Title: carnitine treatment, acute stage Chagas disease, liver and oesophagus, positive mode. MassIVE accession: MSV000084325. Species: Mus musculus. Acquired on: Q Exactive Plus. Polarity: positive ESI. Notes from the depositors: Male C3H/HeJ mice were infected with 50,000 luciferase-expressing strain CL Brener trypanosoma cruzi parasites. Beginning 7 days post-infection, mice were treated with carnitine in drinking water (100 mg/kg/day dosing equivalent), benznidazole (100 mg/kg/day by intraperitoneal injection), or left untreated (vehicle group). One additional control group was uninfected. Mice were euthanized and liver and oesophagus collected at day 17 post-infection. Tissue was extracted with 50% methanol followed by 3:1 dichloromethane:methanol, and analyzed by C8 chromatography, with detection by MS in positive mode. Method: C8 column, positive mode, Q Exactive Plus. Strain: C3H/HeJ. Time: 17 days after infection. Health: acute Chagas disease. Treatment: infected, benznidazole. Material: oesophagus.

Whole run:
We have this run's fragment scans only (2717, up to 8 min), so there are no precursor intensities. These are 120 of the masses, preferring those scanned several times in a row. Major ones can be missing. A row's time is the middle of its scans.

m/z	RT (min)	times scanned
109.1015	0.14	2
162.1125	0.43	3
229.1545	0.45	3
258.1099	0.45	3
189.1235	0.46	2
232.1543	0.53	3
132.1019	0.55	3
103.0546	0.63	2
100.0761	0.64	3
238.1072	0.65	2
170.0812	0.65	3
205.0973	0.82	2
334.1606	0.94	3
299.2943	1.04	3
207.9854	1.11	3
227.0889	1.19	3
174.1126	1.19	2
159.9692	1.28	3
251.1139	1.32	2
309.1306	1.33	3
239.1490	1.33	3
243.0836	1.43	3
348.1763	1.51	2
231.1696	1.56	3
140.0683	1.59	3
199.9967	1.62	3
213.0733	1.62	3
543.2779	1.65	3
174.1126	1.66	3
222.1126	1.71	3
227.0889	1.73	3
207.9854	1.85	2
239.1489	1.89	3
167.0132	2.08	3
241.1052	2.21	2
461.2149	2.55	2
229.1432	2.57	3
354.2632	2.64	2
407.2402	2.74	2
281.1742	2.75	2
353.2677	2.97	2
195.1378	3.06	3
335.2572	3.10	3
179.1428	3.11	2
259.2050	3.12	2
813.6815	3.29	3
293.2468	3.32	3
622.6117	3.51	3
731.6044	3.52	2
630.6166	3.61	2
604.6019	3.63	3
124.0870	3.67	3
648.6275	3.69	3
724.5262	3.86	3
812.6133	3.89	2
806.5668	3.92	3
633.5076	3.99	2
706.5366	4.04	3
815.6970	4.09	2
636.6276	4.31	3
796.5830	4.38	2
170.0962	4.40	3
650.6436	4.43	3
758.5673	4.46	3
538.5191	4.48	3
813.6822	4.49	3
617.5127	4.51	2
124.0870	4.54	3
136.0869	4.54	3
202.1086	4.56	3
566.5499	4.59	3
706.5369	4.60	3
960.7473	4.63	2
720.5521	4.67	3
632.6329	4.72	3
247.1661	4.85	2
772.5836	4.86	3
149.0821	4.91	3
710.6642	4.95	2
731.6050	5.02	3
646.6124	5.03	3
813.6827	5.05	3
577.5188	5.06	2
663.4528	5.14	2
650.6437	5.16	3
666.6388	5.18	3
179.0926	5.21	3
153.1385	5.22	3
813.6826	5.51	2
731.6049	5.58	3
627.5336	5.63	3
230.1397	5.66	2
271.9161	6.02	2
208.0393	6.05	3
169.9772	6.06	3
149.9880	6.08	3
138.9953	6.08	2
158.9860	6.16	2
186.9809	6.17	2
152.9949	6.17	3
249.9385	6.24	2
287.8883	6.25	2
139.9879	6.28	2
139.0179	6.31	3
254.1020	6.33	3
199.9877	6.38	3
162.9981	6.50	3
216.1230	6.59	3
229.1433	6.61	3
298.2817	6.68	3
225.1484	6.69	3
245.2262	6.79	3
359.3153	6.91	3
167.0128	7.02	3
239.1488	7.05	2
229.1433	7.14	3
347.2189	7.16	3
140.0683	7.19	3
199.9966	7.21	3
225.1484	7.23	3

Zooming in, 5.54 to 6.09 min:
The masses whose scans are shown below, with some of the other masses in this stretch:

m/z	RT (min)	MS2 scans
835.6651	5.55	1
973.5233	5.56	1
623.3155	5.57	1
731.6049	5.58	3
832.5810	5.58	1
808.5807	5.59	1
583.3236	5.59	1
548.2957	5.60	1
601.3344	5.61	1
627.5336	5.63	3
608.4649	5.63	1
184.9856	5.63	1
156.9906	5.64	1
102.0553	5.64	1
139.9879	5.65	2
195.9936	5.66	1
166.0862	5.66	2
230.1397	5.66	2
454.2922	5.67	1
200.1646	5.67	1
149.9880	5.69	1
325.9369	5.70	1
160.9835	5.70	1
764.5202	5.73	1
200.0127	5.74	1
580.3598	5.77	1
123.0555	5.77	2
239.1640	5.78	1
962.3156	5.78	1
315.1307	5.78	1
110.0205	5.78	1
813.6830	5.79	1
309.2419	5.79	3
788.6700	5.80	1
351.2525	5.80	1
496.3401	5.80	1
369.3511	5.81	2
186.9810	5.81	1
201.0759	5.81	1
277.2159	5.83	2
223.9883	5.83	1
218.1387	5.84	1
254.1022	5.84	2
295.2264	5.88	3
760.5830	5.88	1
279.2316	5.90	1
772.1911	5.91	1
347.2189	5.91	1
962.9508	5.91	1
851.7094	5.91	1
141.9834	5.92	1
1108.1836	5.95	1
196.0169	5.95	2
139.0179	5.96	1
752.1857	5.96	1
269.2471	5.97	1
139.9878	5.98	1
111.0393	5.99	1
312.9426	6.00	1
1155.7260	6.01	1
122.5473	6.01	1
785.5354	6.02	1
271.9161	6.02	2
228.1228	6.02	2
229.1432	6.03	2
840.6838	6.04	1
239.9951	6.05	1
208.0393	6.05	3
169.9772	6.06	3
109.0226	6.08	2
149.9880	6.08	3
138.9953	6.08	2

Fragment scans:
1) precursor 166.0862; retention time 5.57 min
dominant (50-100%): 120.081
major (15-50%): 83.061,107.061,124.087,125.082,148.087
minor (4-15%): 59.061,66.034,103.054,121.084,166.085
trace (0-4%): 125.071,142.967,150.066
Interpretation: [M+H]+ of C9H11NO2, probably Phenylalanine, NC(Cc1ccccc1)C(=O)O.

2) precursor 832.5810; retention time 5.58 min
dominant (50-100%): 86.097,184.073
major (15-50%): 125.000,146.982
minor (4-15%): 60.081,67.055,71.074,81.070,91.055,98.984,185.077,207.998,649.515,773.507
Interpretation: Best ion formula, uncertain: C46H84NNaO8P+.
Peak assignments:
- m/z 60.081 C3H10N+
- m/z 67.055 C5H7+
- m/z 81.070 C6H9+
- m/z 86.097 C5H12N+
- m/z 91.055 C7H7+
- m/z 146.982 C2H5NaO4P+
- m/z 207.998 C3H8NNaO6P+
- m/z 773.507 C43H75NaO8P+

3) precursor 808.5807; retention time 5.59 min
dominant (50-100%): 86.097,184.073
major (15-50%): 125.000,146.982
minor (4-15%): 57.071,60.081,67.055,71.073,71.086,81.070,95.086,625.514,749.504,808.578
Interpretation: Best ion formula, uncertain: C44H84NNaO8P+. Class: Glycerophospholipids.
Peak assignments:
- m/z 57.071 C4H9+
- m/z 60.081 C3H10N+
- m/z 67.055 C5H7+
- m/z 71.086 C5H11+
- m/z 81.070 C6H9+
- m/z 86.097 C5H12N+
- m/z 95.086 C7H11+
- m/z 146.982 C2H5NaO4P+
- m/z 808.578 C44H84NNaO8P+ (precursor)

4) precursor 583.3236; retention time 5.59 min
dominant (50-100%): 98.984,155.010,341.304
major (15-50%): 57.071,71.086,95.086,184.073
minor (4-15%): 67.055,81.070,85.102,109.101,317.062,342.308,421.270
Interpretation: Likely the lipid LPI 18:0 (C27H53O12P, [M+H-H2O]+).
Peak assignments:
- m/z 57.071 C4H9+
- m/z 67.055 C5H7+
- m/z 71.086 C5H11+
- m/z 81.070 C6H9+
- m/z 85.102 C6H13+
- m/z 95.086 C7H11+
- m/z 98.984 H4O4P+
- m/z 109.101 C8H13+
- m/z 155.010 C3H8O5P+

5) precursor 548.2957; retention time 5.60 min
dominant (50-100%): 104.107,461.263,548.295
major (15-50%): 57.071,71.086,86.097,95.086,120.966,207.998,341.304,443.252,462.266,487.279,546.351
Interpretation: Likely the lipid LPS 18:0 (C24H48NO9P, [M+Na]+).
Peak assignments:
- m/z 57.071 C4H9+
- m/z 71.086 C5H11+
- m/z 86.097 C5H12N+
- m/z 95.086 C7H11+
- m/z 104.107 C5H14NO+
- m/z 207.998 C3H8NNaO6P+
- m/z 341.304 C21H41O3+
- m/z 487.279 C23H45NaO7P+
- m/z 548.295 C24H48NNaO9P+ (precursor)

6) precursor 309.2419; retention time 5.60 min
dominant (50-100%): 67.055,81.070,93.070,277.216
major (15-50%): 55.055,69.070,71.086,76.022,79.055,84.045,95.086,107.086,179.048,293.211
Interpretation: Tentatively the lipid FA 18:3;O methyl ester (C19H32O3, [M+H]+).
Peak assignments:
- m/z 55.055 C4H7+
- m/z 67.055 C5H7+
- m/z 69.070 C5H9+
- m/z 71.086 C5H11+
- m/z 79.055 C6H7+
- m/z 81.070 C6H9+
- m/z 93.070 C7H9+
- m/z 95.086 C7H11+
- m/z 107.086 C8H11+
- m/z 277.216 C18H29O2+
- m/z 293.211 C18H29O3+

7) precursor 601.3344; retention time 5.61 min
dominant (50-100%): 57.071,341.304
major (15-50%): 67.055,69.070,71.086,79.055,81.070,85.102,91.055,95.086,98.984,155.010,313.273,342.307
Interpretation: Comes out with scan 4, and together they fit one molecule, C27H53O12P, as [M+H-H2O]+ there and [M+H]+ here. So this ion is probably C27H54O12P+.
Peak assignments:
- m/z 57.071 C4H9+
- m/z 67.055 C5H7+
- m/z 69.070 C5H9+
- m/z 71.086 C5H11+
- m/z 79.055 C6H7+
- m/z 81.070 C6H9+
- m/z 85.102 C6H13+
- m/z 91.055 C7H7+
- m/z 95.086 C7H11+
- m/z 98.984 H4O4P+
- m/z 155.010 C3H8O5P+

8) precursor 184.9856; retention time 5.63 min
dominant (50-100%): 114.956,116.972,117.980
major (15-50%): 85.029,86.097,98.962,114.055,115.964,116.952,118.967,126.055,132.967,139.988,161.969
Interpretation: Reads as inorganic or metal-containing ion.

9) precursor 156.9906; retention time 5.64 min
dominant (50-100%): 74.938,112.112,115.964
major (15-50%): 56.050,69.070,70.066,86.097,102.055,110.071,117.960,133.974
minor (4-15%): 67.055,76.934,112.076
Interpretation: Reads as inorganic or metal-containing ion. This scan alone may not settle the call.

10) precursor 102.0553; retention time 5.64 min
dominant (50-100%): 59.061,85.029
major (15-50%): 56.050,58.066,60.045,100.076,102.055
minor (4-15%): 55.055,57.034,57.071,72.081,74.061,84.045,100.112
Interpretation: Ion C4H8NO2+, likely [M+H]+ of C4H7NO2; structure open.
Ranked candidates for C4H7NO2 [M+H]+:
- Acetoacetamide, CC(=O)CC(N)=O: 0.36
- not listed: 0.64
Peak assignments:
- m/z 56.050 C3H6N+
- m/z 57.034 C3H5O+
- m/z 58.066 C3H8N+
- m/z 60.045 C2H6NO+
- m/z 74.061 C3H8NO+
- m/z 84.045 C4H6NO+
- m/z 85.029 C4H5O2+
- m/z 102.055 C4H8NO2+ (precursor)

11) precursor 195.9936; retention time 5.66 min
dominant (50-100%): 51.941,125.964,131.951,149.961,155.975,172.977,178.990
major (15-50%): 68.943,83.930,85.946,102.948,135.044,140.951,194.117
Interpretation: Reads as inorganic or metal-containing ion.

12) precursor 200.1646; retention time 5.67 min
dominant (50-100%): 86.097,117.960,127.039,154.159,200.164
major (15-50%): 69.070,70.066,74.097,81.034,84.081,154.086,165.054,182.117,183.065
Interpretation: Ion C11H22NO2+, likely [M+H]+ of C11H21NO2; structure open.
Peak assignments:
- m/z 69.070 C5H9+
- m/z 70.066 C4H8N+
- m/z 74.097 C4H12N+
- m/z 81.034 C5H5O+
- m/z 84.081 C5H10N+
- m/z 86.097 C5H12N+
- m/z 154.159 C10H20N+
- m/z 200.164 C11H22NO2+ (precursor)

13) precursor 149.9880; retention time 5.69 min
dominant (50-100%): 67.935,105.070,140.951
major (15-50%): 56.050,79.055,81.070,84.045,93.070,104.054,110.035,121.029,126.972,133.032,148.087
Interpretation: No confident match or formula.

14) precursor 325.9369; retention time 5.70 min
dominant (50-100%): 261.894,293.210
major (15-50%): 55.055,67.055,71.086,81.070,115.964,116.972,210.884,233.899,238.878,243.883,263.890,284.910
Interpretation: Reads as inorganic or metal-containing ion. This scan alone may not settle the call.

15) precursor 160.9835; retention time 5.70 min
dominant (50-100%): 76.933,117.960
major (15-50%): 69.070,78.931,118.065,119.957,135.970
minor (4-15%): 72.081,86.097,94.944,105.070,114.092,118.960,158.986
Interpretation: Not annotated.

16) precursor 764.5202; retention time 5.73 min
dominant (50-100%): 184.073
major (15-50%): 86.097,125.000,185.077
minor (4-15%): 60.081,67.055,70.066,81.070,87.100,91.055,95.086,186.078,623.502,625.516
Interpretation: Best ion formula, uncertain: C43H75NO8P+. Class: Glycerophospholipids.
Peak assignments:
- m/z 60.081 C3H10N+
- m/z 67.055 C5H7+
- m/z 70.066 C4H8N+
- m/z 81.070 C6H9+
- m/z 86.097 C5H12N+
- m/z 91.055 C7H7+
- m/z 95.086 C7H11+
- m/z 125.000 C2H6O4P+
- m/z 184.073 C5H15NO4P+

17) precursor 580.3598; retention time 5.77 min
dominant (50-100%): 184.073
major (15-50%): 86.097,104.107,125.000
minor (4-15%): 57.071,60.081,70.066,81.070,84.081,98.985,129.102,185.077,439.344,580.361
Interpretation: Ion C28H55NO9P+, likely [M+H]+ of C28H54NO9P; structure open. Class: Glycerophospholipids.
Peak assignments:
- m/z 57.071 C4H9+
- m/z 60.081 C3H10N+
- m/z 70.066 C4H8N+
- m/z 81.070 C6H9+
- m/z 84.081 C5H10N+
- m/z 86.097 C5H12N+
- m/z 98.985 H4O4P+
- m/z 104.107 C5H14NO+
- m/z 125.000 C2H6O4P+
- m/z 184.073 C5H15NO4P+
- m/z 439.344 C26H47O5+
- m/z 580.361 C28H55NO9P+ (precursor)

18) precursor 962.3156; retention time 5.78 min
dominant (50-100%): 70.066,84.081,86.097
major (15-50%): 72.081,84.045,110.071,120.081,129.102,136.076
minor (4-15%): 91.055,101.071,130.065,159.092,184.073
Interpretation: By mass alone: 159.092 C10H11N2+, 130.065 C9H8N+, 120.081 C8H10N+, 110.071 C5H8N3+, 101.071 C4H9N2O+, 91.055 C7H7+, 86.097 C5H12N+, 84.081 C5H10N+, 84.045 C4H6NO+, 72.081 C4H10N+, 70.066 C4H8N+. Often a marker: 120.081 (phenylalanine immonium), 110.071 (histidine immonium), 84.081 (lysine or pipecolate immonium); isomers are possible.

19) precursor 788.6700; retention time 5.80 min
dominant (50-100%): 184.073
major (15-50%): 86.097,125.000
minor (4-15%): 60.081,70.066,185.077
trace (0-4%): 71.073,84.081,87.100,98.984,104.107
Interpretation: By mass alone: 86.097 C5H12N+, 60.081 C3H10N+.

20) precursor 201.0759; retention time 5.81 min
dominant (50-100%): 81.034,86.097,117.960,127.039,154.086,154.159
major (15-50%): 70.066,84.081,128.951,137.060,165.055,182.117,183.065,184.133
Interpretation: Neutral losses: H2O to 183.065, 2 H2O to 165.055, CH2O2 + H2O to 137.060. By mass alone: 81.034 C5H5O+, 70.066 C4H8N+. Often a marker: 70.066 (proline immonium); isomers are possible.

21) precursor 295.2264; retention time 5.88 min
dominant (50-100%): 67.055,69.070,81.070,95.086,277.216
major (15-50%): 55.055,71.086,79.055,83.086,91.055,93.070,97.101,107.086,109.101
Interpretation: Composition C18H31O3+; not identified further.
Peak assignments:
- m/z 55.055 C4H7+
- m/z 67.055 C5H7+
- m/z 69.070 C5H9+
- m/z 71.086 C5H11+
- m/z 79.055 C6H7+
- m/z 81.070 C6H9+
- m/z 83.086 C6H11+
- m/z 91.055 C7H7+
- m/z 93.070 C7H9+
- m/z 95.086 C7H11+
- m/z 97.101 C7H13+
- m/z 107.086 C8H11+
- m/z 109.101 C8H13+
- m/z 277.216 C18H29O2+

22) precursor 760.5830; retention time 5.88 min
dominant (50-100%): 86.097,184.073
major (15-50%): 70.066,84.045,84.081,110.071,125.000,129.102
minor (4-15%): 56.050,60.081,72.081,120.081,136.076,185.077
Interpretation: PC 34:1, C42H82NO8P, [M+H]+; phosphatidylcholine by its class-specific fragments.
Peak assignments:
- m/z 56.050 C3H6N+
- m/z 60.081 C3H10N+
- m/z 70.066 C4H8N+
- m/z 72.081 C4H10N+
- m/z 84.045 C4H6NO+
- m/z 84.081 C5H10N+
- m/z 86.097 C5H12N+
- m/z 120.081 C8H10N+
- m/z 125.000 C2H6O4P+
- m/z 136.076 C8H10NO+
- m/z 184.073 C5H15NO4P+

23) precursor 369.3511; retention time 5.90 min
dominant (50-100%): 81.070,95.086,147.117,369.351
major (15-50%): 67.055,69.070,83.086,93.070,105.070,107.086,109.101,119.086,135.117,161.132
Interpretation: Composition C27H45+; not identified further.
Peak assignments:
- m/z 67.055 C5H7+
- m/z 69.070 C5H9+
- m/z 81.070 C6H9+
- m/z 83.086 C6H11+
- m/z 93.070 C7H9+
- m/z 95.086 C7H11+
- m/z 105.070 C8H9+
- m/z 107.086 C8H11+
- m/z 109.101 C8H13+
- m/z 119.086 C9H11+
- m/z 135.117 C10H15+
- m/z 147.117 C11H15+
- m/z 161.132 C12H17+
- m/z 369.351 C27H45+ (precursor)

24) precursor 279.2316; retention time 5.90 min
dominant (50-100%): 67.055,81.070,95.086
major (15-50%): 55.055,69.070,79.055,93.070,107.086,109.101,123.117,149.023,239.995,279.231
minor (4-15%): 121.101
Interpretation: Composition C18H31O2+; not identified further. Class: Fatty Acyls.
Peak assignments:
- m/z 55.055 C4H7+
- m/z 67.055 C5H7+
- m/z 69.070 C5H9+
- m/z 79.055 C6H7+
- m/z 81.070 C6H9+
- m/z 93.070 C7H9+
- m/z 95.086 C7H11+
- m/z 107.086 C8H11+
- m/z 109.101 C8H13+
- m/z 123.117 C9H15+
- m/z 279.231 C18H31O2+ (precursor)

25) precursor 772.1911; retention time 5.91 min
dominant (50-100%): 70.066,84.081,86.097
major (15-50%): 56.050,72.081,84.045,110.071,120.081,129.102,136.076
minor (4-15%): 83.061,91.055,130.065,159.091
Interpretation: By mass alone: 159.091 C10H11N2+, 130.065 C9H8N+, 120.081 C8H10N+, 110.071 C5H8N3+, 91.055 C7H7+, 86.097 C5H12N+, 84.081 C5H10N+, 84.045 C4H6NO+, 83.061 C4H7N2+, 72.081 C4H10N+, 70.066 C4H8N+, 56.050 C3H6N+. Often a marker: 120.081 (phenylalanine immonium), 110.071 (histidine immonium), 84.081 (lysine or pipecolate immonium); isomers are possible.

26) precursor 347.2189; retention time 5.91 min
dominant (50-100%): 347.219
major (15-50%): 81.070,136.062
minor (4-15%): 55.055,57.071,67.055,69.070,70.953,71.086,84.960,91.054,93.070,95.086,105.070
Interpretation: By mass alone: 105.070 C8H9+, 95.086 C7H11+, 93.070 C7H9+, 91.054 C7H7+, 81.070 C6H9+, 71.086 C5H11+, 69.070 C5H9+, 67.055 C5H7+, 57.071 C4H9+, 55.055 C4H7+. Often a marker: 91.054 (benzyl or tropylium); isomers are possible.

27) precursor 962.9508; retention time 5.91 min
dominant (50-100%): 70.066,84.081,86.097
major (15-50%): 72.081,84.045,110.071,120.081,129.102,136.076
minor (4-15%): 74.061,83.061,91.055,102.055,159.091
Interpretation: By mass alone: 159.091 C10H11N2+, 120.081 C8H10N+, 110.071 C5H8N3+, 102.055 C4H8NO2+, 91.055 C7H7+, 86.097 C5H12N+, 84.081 C5H10N+, 84.045 C4H6NO+, 83.061 C4H7N2+, 74.061 C3H8NO+, 72.081 C4H10N+, 70.066 C4H8N+. Often a marker: 120.081 (phenylalanine immonium), 110.071 (histidine immonium), 86.097 (leucine or isoleucine immonium); isomers are possible.

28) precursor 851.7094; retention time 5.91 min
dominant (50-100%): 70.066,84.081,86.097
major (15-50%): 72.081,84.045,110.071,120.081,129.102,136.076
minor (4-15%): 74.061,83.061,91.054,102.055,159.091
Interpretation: By mass alone: 159.091 C10H11N2+, 120.081 C8H10N+, 110.071 C5H8N3+, 102.055 C4H8NO2+, 91.054 C7H7+, 86.097 C5H12N+, 84.081 C5H10N+, 84.045 C4H6NO+, 83.061 C4H7N2+, 74.061 C3H8NO+, 72.081 C4H10N+, 70.066 C4H8N+. Often a marker: 120.081 (phenylalanine immonium), 110.071 (histidine immonium), 86.097 (leucine or isoleucine immonium); isomers are possible.

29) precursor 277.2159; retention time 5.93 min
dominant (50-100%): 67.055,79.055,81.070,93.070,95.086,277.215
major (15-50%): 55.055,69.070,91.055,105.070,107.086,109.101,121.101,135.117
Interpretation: Composition C18H29O2+; not identified further.
Peak assignments:
- m/z 55.055 C4H7+
- m/z 67.055 C5H7+
- m/z 69.070 C5H9+
- m/z 79.055 C6H7+
- m/z 81.070 C6H9+
- m/z 91.055 C7H7+
- m/z 93.070 C7H9+
- m/z 95.086 C7H11+
- m/z 105.070 C8H9+
- m/z 107.086 C8H11+
- m/z 109.101 C8H13+
- m/z 135.117 C10H15+
- m/z 277.215 C18H29O2+ (precursor)

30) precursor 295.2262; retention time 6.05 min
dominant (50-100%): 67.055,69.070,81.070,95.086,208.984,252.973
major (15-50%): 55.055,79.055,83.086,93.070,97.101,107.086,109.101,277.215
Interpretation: Composition C18H31O3+; not identified further.
Peak assignments:
- m/z 55.055 C4H7+
- m/z 67.055 C5H7+
- m/z 69.070 C5H9+
- m/z 79.055 C6H7+
- m/z 81.070 C6H9+
- m/z 83.086 C6H11+
- m/z 93.070 C7H9+
- m/z 95.086 C7H11+
- m/z 97.101 C7H13+
- m/z 107.086 C8H11+
- m/z 109.101 C8H13+

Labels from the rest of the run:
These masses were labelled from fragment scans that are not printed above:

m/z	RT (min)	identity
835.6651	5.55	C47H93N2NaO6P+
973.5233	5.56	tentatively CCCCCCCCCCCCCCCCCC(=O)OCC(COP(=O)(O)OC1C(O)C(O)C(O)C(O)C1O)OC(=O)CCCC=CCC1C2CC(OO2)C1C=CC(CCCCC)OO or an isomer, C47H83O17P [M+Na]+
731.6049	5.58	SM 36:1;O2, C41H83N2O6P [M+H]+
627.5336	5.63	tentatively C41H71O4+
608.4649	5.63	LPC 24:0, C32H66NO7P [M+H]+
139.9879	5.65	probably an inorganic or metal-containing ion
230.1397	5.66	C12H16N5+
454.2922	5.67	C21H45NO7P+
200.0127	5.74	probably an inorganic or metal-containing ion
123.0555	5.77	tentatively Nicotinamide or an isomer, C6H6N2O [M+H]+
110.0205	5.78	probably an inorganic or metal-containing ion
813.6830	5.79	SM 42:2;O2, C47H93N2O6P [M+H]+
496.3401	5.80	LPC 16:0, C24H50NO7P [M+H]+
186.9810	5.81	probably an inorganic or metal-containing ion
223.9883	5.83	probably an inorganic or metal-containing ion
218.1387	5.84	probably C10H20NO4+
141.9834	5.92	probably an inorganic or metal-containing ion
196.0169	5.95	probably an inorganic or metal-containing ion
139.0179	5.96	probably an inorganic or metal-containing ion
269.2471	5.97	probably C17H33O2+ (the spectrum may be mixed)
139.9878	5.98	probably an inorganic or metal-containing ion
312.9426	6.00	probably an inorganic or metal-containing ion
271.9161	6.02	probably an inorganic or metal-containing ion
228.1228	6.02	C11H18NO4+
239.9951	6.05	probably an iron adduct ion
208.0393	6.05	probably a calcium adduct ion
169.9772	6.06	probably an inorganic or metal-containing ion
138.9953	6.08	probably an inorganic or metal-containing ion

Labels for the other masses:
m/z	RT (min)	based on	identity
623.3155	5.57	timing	probably [M+Na]+ of the molecule that gives 583.3236 (likely LPI 18:0)
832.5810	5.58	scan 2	tentatively C46H84NNaO8P+
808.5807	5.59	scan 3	tentatively C44H84NNaO8P+
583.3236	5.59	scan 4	likely LPI 18:0, C27H53O12P [M+H-H2O]+
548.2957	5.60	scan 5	likely LPS 18:0, C24H48NO9P [M+Na]+
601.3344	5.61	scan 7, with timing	probably [M+H]+ of the molecule that gives 583.3236 (likely LPI 18:0)
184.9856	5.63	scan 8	probably an inorganic or metal-containing ion
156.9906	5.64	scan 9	probably an inorganic or metal-containing ion
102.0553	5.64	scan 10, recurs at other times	probably C4H7NO2 [M+H]+ (perhaps background, or a peak's tail)
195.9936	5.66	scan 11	probably an inorganic or metal-containing ion
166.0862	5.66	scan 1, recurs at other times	likely Phenylalanine, C9H11NO2 [M+H]+ (perhaps background, or a peak's tail)
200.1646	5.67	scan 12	probably C11H21NO2 [M+H]+
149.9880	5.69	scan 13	unknown
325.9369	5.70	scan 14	probably an inorganic or metal-containing ion
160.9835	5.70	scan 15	unknown
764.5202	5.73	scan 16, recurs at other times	tentatively C43H75NO8P+ (perhaps background, or a peak's tail)
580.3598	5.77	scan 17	probably C28H54NO9P [M+H]+
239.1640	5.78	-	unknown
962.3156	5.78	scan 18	unknown
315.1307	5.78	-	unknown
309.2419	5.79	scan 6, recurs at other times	tentatively FA 18:3;O methyl ester, C19H32O3 [M+H]+ (perhaps background, or a peak's tail)
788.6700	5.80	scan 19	unknown
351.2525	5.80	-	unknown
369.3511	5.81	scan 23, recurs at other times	C27H45+ (perhaps background, or a peak's tail)
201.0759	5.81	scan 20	unknown
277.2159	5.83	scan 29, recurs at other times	C18H29O2+ (perhaps background, or a peak's tail)
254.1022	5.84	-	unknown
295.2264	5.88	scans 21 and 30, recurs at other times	C18H31O3+ (perhaps background, or a peak's tail)
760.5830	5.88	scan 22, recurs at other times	PC 34:1, C42H82NO8P [M+H]+ (perhaps background, or a peak's tail)
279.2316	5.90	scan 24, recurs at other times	C18H31O2+ (perhaps background, or a peak's tail)
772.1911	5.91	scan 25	unknown
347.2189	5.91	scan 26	unknown
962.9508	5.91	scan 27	unknown
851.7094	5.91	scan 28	unknown
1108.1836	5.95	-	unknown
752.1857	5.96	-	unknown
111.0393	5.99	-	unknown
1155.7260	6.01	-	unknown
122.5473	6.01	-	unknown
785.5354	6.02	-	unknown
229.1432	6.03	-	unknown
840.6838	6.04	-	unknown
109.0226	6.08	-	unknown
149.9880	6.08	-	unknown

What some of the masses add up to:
- At 5.59 min, 3 masses probably come from one molecule, likely LPI 18:0 (C27H53O12P): 583.3236 [M+H-H2O]+, 601.3344 [M+H]+ and 623.3155 [M+Na]+.